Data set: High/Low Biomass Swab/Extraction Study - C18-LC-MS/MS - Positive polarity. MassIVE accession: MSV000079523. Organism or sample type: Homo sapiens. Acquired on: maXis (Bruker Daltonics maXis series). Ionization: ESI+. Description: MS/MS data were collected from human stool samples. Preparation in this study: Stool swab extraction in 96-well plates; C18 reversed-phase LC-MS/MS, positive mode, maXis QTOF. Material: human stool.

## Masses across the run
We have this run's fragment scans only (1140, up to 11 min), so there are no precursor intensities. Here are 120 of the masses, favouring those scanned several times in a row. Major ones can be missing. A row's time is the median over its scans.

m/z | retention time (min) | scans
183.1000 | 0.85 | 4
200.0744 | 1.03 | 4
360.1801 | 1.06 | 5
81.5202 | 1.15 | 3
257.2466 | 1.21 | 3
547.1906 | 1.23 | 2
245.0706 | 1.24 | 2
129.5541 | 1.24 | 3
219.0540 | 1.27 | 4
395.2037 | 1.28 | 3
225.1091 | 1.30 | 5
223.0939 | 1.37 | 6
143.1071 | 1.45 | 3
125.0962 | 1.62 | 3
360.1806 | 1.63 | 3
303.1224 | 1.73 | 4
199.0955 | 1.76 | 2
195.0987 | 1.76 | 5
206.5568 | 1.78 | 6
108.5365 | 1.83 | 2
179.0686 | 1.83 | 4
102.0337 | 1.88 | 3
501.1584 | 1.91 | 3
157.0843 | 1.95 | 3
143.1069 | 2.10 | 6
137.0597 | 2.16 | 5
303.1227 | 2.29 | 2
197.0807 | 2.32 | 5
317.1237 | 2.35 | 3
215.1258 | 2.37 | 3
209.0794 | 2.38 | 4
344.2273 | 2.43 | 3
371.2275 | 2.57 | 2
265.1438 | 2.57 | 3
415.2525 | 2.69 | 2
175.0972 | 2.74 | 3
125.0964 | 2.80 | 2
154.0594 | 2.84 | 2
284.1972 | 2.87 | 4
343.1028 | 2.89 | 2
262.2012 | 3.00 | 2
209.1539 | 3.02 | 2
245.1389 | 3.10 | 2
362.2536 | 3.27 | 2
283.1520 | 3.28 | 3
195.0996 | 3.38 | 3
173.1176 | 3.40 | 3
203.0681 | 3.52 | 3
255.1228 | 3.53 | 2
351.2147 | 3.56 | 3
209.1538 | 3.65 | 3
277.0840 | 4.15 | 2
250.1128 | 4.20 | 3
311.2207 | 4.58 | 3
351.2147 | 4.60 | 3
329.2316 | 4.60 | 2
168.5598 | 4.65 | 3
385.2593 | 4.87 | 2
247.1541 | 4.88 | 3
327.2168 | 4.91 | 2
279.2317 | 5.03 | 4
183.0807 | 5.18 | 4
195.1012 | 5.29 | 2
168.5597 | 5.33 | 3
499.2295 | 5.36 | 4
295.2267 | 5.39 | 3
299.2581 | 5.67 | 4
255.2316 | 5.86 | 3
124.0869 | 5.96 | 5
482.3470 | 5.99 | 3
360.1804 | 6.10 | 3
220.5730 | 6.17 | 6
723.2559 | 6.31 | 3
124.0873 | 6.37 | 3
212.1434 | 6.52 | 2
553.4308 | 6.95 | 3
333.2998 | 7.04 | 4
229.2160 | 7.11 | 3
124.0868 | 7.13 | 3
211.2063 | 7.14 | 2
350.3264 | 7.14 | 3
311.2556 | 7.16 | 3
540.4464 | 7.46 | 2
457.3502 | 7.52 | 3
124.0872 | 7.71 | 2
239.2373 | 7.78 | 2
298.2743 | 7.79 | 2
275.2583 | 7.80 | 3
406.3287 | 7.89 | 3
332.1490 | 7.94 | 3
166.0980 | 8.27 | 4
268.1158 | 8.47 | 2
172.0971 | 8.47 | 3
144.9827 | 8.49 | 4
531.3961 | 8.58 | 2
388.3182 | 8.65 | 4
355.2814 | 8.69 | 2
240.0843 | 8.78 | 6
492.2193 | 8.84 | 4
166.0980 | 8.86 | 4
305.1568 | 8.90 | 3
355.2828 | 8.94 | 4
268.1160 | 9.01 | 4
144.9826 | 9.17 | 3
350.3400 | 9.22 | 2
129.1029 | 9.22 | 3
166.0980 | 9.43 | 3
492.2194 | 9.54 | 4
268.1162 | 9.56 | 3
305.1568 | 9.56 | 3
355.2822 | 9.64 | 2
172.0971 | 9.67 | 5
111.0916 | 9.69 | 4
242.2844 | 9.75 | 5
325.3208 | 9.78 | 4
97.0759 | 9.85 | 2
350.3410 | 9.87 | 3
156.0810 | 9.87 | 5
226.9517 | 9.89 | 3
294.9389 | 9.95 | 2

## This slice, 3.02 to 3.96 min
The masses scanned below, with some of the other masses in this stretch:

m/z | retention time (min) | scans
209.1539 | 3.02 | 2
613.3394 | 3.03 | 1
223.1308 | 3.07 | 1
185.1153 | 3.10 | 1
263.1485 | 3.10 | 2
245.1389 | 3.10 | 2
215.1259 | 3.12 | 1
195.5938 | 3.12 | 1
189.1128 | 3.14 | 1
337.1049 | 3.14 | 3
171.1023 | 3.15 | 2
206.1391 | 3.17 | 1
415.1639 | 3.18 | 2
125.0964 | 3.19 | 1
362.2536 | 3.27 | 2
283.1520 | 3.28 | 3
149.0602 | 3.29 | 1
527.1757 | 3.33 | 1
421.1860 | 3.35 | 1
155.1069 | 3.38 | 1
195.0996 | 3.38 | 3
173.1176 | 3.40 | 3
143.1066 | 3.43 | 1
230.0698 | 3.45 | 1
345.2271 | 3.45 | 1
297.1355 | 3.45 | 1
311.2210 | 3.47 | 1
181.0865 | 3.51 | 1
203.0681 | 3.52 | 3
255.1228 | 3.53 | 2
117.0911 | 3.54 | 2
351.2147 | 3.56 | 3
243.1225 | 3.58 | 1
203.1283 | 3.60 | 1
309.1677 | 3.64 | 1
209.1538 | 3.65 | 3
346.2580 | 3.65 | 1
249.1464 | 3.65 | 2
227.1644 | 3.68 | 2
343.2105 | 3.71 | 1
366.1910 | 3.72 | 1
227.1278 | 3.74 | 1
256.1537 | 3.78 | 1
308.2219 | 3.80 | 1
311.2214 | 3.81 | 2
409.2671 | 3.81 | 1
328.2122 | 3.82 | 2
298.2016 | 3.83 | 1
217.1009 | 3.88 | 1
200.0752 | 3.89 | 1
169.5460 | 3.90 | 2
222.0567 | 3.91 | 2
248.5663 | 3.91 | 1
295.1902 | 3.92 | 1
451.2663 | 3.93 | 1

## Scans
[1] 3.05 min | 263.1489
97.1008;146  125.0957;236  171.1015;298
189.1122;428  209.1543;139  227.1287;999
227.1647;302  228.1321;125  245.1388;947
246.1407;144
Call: C12H23O6+; most likely C12H22O6 as [M+H]+. No structure assigned. Confidence 0.97. Likely class: Hydroxy acids and derivatives.
Peak assignments: 245.1388 = C12H21O5+ (loss of H2O); 227.1287 = C12H19O4+ (loss of 2 H2O); 189.1122 = C9H17O4+ (loss of C3H6O2); 171.1015 = C9H15O3+ (loss of C3H8O3); 125.0957 = C8H13O+; 97.1008 = C7H13+

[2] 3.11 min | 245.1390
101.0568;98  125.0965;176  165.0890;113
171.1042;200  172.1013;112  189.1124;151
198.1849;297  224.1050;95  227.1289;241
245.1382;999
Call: Best ion formula, uncertain: C12H21O5+. This scan alone may not settle the call.

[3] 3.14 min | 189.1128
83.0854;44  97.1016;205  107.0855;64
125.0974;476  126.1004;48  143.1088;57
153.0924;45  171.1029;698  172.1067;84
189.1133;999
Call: C9H16O4, seen as [M+H]+. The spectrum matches Azelaic acid, O=C(O)CCCCCCCC(=O)O (MSI level 2). Shorthand FA 9:1;O2. Compound class: Fatty Acyls.
Peak assignments: 189.1133 = C9H17O4+ precursor; 171.1029 = C9H15O3+ (loss of H2O); 153.0924 = C9H13O2+ (loss of 2 H2O); 125.0974 = C8H13O+ (loss of CH2O2 + H2O); 107.0855 = C8H11+; 97.1016 = C7H13+ (loss of C2H4O4); 83.0854 = C6H11+

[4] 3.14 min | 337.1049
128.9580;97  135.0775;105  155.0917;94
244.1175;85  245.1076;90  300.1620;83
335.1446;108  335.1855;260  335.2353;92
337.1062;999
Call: Best ion formula, uncertain: C18H18NaO5+. This ion alone may not settle the call.

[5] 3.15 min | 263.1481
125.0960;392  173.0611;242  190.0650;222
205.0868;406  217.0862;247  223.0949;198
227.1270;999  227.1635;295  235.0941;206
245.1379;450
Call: The ion is C12H23O6+. This scan alone may not settle the call. Much of the strong signal is not assigned to this ion.

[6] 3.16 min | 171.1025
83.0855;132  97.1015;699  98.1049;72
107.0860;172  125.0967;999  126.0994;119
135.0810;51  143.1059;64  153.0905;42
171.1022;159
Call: Comes out with scan 3, and the two masses fit one molecule, C9H16O4, as [M+H]+ there and [M+H-H2O]+ here. So this ion is probably C9H15O3+.
Peak assignments: 171.1022 = C9H15O3+ precursor; 153.0905 = C9H13O2+ (loss of H2O); 143.1059 = C8H15O2+ (loss of CO); 135.0810 = C9H11O+ (loss of 2 H2O); 125.0967 = C8H13O+ (loss of CH2O2); 107.0860 = C8H11+ (loss of CH2O2 + H2O); 97.1015 = C7H13+ (loss of C2H2O3); 83.0855 = C6H11+ (loss of C3H4O3)

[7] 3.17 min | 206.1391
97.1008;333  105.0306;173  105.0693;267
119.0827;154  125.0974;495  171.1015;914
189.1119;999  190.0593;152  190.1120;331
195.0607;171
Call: Elutes with scan 3, and the two masses fit one molecule, C9H16O4, as [M+H]+ there and [M+NH4]+ here. So this ion is probably C9H20NO4+.

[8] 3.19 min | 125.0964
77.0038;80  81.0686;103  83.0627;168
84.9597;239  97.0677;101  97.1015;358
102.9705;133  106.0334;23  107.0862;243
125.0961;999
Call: C8H13O+; most likely C8H12O as [M+H]+. No structure assigned.

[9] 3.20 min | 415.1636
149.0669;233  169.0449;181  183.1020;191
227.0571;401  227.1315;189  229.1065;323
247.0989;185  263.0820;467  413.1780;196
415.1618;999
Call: Not annotated.

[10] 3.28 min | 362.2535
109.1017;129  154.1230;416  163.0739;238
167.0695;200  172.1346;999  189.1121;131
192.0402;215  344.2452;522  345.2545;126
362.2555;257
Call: Level 4: C18H35NO6 | [M+H]+.
Peak assignments: 362.2555 = C18H36NO6+ precursor; 344.2452 = C18H34NO5+ (loss of H2O); 189.1121 = C9H17O4+; 172.1346 = C9H18NO2+; 167.0695 = C9H11O3+; 154.1230 = C9H16NO+; 109.1017 = C8H13+

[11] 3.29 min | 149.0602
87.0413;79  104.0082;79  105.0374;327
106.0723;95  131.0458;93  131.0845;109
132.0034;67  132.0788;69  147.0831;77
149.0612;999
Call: Best ion formula, uncertain: C9H9O2+.

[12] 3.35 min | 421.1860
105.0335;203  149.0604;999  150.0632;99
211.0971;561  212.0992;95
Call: The ion is C22H29O8+. Confidence 1.00. Likely class: Benzene and substituted derivatives.
Peak assignments: 211.0971 = C11H15O4+; 149.0604 = C9H9O2+; 105.0335 = C7H5O+

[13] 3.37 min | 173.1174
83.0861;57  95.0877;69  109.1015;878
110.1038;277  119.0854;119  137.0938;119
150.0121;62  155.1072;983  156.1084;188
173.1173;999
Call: C9H17O3+; most likely C9H16O3 as [M+H]+. No structure assigned. This scan alone may not settle the call. Confidence 0.89.
Peak assignments: 173.1173 = C9H17O3+ precursor; 155.1072 = C9H15O2+ (loss of H2O); 119.0854 = C9H11+ (loss of 3 H2O); 109.1015 = C8H13+ (loss of CH2O2 + H2O); 83.0861 = C6H11+ (loss of C3H6O3)
Possible structures for C9H16O3 [M+H]+ (probability): 18% 4-oxononanoic acid, CCCCCC(=O)CCC(=O)O; 5% 6-(2-hydroxybutyl)oxan-2-one, CCC(O)CC1CCCC(=O)O1; 77% other

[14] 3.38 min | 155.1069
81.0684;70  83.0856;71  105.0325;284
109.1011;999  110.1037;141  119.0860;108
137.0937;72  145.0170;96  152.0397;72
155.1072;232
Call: Elutes with scan 13, and the two masses fit one molecule, C9H16O3, as [M+H]+ there and [M+H-H2O]+ here. The ion is then C9H15O2+.
Peak assignments: 155.1072 = C9H15O2+ precursor; 119.0860 = C9H11+ (loss of 2 H2O); 109.1011 = C8H13+ (loss of CH2O2); 83.0856 = C6H11+ (loss of C3H4O2)

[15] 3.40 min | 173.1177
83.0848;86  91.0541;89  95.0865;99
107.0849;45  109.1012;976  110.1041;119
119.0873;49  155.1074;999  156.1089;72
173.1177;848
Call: C9H17O3+; most likely C9H16O3 as [M+H]+. No structure assigned. Confidence 0.93.
Peak assignments: 173.1177 = C9H17O3+ precursor; 155.1074 = C9H15O2+ (loss of H2O); 109.1012 = C8H13+ (loss of CH2O2 + H2O); 107.0849 = C8H11+; 95.0865 = C7H11+ (loss of C2H6O3); 91.0541 = C7H7+; 83.0848 = C6H11+ (loss of C3H6O3)

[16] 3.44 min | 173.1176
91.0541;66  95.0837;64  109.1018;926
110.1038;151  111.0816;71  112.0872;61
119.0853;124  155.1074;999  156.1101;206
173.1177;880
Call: C9H17O3+; most likely C9H16O3 as [M+H]+. No structure assigned. Confidence 0.92.
Peak assignments: 173.1177 = C9H17O3+ precursor; 155.1074 = C9H15O2+ (loss of H2O); 119.0853 = C9H11+ (loss of 3 H2O); 111.0816 = C7H11O+ (loss of C2H6O2); 109.1018 = C8H13+ (loss of CH2O2 + H2O); 91.0541 = C7H7+

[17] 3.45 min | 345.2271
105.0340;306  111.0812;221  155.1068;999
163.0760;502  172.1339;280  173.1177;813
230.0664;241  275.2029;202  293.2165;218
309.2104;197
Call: Appears at about the same time as scan 13, and the two masses fit one molecule, C9H16O3, as [M+H]+ there and [2M+H]+ here. From this scan alone: The ion at 173.1177 would be the monomer if this is a proton-bound dimer.

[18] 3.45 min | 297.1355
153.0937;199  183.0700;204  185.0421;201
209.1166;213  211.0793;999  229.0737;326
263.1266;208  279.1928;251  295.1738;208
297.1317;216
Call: Neutral losses: C5H8 to 229.0737.

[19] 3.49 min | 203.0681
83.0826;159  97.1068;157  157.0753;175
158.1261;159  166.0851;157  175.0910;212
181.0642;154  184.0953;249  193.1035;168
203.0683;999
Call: The ion is C10H12NaO3+. This ion alone may not settle the call. Much of the strong signal is not assigned to this ion.

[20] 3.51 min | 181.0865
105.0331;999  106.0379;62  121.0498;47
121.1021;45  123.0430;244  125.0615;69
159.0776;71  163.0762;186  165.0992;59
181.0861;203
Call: C10H13O3+; most likely C10H12O3 as [M+H]+. No structure assigned. Confidence 0.97. Likely class: Benzene and substituted derivatives.
Peak assignments: 181.0861 = C10H13O3+ precursor; 163.0762 = C10H11O2+ (loss of H2O); 123.0430 = C7H7O2+ (loss of C3H6O); 105.0331 = C7H5O+ (loss of C3H8O2)
Possible structures for C10H12O3 [M+H]+ (probability): 38% 2-hydroxypropyl benzoate, CC(O)COC(=O)c1ccccc1; 62% other

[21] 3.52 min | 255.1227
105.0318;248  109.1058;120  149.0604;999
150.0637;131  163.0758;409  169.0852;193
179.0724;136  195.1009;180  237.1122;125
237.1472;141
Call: Best ion formula, uncertain: C13H19O5+. Confidence 0.59.
Peak assignments: 237.1122 = C13H17O4+ (loss of H2O); 195.1009 = C11H15O3+ (loss of C2H4O2); 169.0852 = C9H13O3+ (loss of C4H6O2); 163.0758 = C10H11O2+ (loss of C3H8O3); 149.0604 = C9H9O2+
Possible structures for C13H18O5 [M+H]+ (probability): 20% 2-[2-(2-hydroxyethoxy)ethoxy]ethyl benzoate, O=C(OCCOCCOCCO)c1ccccc1; 80% other

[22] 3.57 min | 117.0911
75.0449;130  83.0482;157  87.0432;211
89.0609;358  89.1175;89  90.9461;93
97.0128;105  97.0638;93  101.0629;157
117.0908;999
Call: C6H13O2+; most likely C6H12O2 as [M+H]+. No structure assigned. Confidence 0.96.
Peak assignments: 117.0908 = C6H13O2+ precursor; 89.0609 = C4H9O2+ (loss of C2H4); 87.0432 = C4H7O2+ (loss of C2H6); 83.0482 = C5H7O+; 75.0449 = C3H7O2+ (loss of C3H6)

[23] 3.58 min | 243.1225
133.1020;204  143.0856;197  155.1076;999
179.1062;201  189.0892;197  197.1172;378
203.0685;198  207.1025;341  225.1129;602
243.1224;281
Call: The ion is C12H19O5+. Confidence 0.96.
Peak assignments: 243.1224 = C12H19O5+ precursor; 225.1129 = C12H17O4+ (loss of H2O); 207.1025 = C12H15O3+ (loss of 2 H2O); 197.1172 = C11H17O3+ (loss of CH2O2); 179.1062 = C11H15O2+ (loss of CH2O2 + H2O); 155.1076 = C9H15O2+ (loss of C3H4O3); 143.0856 = C11H11+; 133.1020 = C10H13+

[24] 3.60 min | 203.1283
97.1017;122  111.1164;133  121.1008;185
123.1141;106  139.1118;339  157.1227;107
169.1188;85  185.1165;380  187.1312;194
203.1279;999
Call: The ion is C10H19O4+.

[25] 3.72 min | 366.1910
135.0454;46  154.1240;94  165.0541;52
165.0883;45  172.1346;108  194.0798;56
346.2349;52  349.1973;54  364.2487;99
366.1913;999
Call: Small ions: 172.1346 C9H18NO2+, 154.1240 C9H16NO+.

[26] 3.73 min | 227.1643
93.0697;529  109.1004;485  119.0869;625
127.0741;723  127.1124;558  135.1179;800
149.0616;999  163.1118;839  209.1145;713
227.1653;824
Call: Best ion formula, uncertain: C13H23O3+.

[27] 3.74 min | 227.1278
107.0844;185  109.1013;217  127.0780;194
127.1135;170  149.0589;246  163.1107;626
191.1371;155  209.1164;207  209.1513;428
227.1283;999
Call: The ion is C12H19O4+.

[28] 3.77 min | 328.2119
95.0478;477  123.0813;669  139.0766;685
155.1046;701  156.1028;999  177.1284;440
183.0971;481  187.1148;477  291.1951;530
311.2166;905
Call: Best ion formula, uncertain: C17H30NO5+. Much of the strong signal is not assigned to this ion.

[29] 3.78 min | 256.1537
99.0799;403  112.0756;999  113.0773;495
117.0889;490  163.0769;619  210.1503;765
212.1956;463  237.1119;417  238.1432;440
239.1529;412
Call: Best ion formula, uncertain: C13H22NO4+. Much of the strong signal is not assigned to this ion.

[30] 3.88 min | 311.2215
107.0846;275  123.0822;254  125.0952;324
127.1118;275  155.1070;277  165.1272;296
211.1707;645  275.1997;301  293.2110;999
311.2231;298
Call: Best ion formula, uncertain: C18H31O4+. Confidence 0.78.
Peak assignments: 311.2231 = C18H31O4+ precursor; 293.2110 = C18H29O3+ (loss of H2O); 275.1997 = C18H27O2+ (loss of 2 H2O); 211.1707 = C13H23O2+; 165.1272 = C11H17O+; 155.1070 = C9H15O2+; 127.1118 = C8H15O+; 125.0952 = C8H13O+; 107.0846 = C8H11+

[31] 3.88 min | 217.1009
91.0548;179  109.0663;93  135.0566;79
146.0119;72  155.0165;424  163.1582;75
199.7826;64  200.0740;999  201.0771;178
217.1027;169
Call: C9H17N2O2S+; most likely C9H13NO2S as [M+NH4]+. No structure assigned. Confidence 0.93. Likely class: Benzene and substituted derivatives.
Peak assignments: 217.1027 = C9H17N2O2S+ precursor; 200.0740 = C9H14NO2S+ (loss of NH3); 135.0566 = C7H7N2O+; 109.0663 = C7H9O+; 91.0548 = C7H7+
Possible structures for C9H13NO2S [M+NH4]+ (probability): 10% N1,N1,4-trimethylbenzene-1-sulfonamide, Cc1ccc(S(=O)(=O)N(C)C)cc1; 4% Ethyl tosylamide, CCNS(=O)(=O)c1ccc(C)cc1; 86% other

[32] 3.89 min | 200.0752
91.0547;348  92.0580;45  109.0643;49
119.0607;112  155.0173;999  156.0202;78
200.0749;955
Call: Comes out with scan 31, and together they fit one molecule, C9H13NO2S, as [M+NH4]+ there and [M+H]+ here. That would make the ion C9H14NO2S+.
Peak assignments: 200.0749 = C9H14NO2S+ precursor; 155.0173 = C7H7O2S+ (loss of C2H7N); 109.0643 = C7H9O+ (loss of C2H5NOS); 91.0547 = C7H7+

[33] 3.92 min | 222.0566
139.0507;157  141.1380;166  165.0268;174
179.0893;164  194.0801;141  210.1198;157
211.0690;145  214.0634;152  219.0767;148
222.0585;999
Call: Elutes with scan 31, and the two masses fit one molecule, C9H13NO2S, as [M+NH4]+ there and [M+Na]+ here. The ion is then C9H13NNaO2S+.

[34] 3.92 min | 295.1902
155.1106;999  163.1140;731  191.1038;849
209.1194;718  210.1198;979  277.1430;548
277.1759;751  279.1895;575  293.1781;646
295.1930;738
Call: Best ion formula, uncertain: C17H27O4+. This scan alone may not settle the call. Much of the strong signal is not assigned to this ion.

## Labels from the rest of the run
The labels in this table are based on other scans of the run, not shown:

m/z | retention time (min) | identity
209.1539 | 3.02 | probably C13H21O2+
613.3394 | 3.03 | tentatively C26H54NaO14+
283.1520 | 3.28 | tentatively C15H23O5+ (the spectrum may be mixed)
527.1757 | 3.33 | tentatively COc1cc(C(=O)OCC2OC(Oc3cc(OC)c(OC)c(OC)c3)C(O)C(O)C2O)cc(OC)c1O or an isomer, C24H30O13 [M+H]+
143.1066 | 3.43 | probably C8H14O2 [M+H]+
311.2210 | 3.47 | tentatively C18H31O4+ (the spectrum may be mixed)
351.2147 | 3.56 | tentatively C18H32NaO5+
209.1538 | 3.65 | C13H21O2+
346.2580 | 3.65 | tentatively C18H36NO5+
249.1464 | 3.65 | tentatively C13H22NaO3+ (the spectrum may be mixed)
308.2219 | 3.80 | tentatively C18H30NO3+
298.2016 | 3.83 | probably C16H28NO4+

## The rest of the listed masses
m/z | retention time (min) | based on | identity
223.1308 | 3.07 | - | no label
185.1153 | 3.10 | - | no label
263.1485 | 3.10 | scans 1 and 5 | probably C12H22O6 [M+H]+
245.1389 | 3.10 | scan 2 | tentatively C12H21O5+
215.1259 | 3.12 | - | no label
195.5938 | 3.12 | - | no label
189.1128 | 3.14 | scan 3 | putatively Azelaic acid, C9H16O4 [M+H]+
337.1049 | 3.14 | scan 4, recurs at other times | tentatively C18H18NaO5+ (perhaps background, or a peak's tail)
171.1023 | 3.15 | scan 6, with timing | probably [M+H-H2O]+ of the molecule that gives 189.1128 (putatively Azelaic acid)
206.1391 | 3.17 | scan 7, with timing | probably [M+NH4]+ of the molecule that gives 189.1128 (putatively Azelaic acid)
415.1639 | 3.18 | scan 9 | no label
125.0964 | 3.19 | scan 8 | probably C8H12O [M+H]+
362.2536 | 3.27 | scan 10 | probably C18H35NO6 [M+H]+
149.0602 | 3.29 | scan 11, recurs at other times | tentatively C9H9O2+ (perhaps background, or a peak's tail)
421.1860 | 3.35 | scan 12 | C22H29O8+
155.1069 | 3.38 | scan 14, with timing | probably [M+H-H2O]+ of the molecule that gives 173.1176 (C9H16O3)
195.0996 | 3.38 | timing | probably [M+Na]+ of the molecule that gives 173.1176 (C9H16O3)
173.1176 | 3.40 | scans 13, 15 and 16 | probably C9H16O3 [M+H]+
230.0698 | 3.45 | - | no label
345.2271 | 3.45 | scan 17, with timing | probably [2M+H]+ of the molecule that gives 173.1176 (C9H16O3)
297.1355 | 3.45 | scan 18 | no label
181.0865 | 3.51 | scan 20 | probably C10H12O3 [M+H]+
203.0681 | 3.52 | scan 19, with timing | probably [M+Na]+ of the molecule that gives 181.0865 (C10H12O3)
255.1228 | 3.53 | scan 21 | tentatively C13H19O5+
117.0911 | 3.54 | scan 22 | probably C6H12O2 [M+H]+
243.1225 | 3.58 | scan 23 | C12H19O5+
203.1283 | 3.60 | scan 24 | probably C10H19O4+
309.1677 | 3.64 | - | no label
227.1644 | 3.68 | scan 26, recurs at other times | tentatively C13H23O3+ (perhaps background, or a peak's tail)
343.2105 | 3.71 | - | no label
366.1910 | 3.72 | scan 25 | no label
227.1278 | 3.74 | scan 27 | probably C12H19O4+
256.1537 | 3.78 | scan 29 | tentatively C13H22NO4+ (the spectrum may be mixed)
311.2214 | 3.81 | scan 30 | tentatively C18H31O4+
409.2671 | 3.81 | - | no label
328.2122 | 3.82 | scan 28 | tentatively C17H30NO5+ (the spectrum may be mixed)
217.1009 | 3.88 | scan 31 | probably C9H13NO2S [M+NH4]+
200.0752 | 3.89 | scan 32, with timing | probably [M+H]+ of the molecule that gives 217.1009 (C9H13NO2S)
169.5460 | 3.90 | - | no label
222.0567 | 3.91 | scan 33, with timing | probably [M+Na]+ of the molecule that gives 217.1009 (C9H13NO2S)
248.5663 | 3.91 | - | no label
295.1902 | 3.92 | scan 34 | tentatively C17H27O4+ (the spectrum may be mixed)
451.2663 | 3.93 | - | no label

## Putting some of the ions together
- At 3.14 min, 3 masses probably come from one molecule, putatively Azelaic acid (C9H16O4): 189.1128 [M+H]+, 206.1391 [M+NH4]+ and 171.1023 [M+H-H2O]+.
- At 3.40 min, 4 masses probably come from one molecule, C9H16O3: 173.1176 [M+H]+, 195.0996 [M+Na]+, 155.1069 [M+H-H2O]+ and 345.2271 [2M+H]+.
- At 3.51 min, 2 masses probably come from one molecule, C10H12O3: 181.0865 [M+H]+ and 203.0681 [M+Na]+.
- At 3.88 min, 3 masses probably come from one molecule, C9H13NO2S: 217.1009 [M+NH4]+, 200.0752 [M+H]+ and 222.0567 [M+Na]+.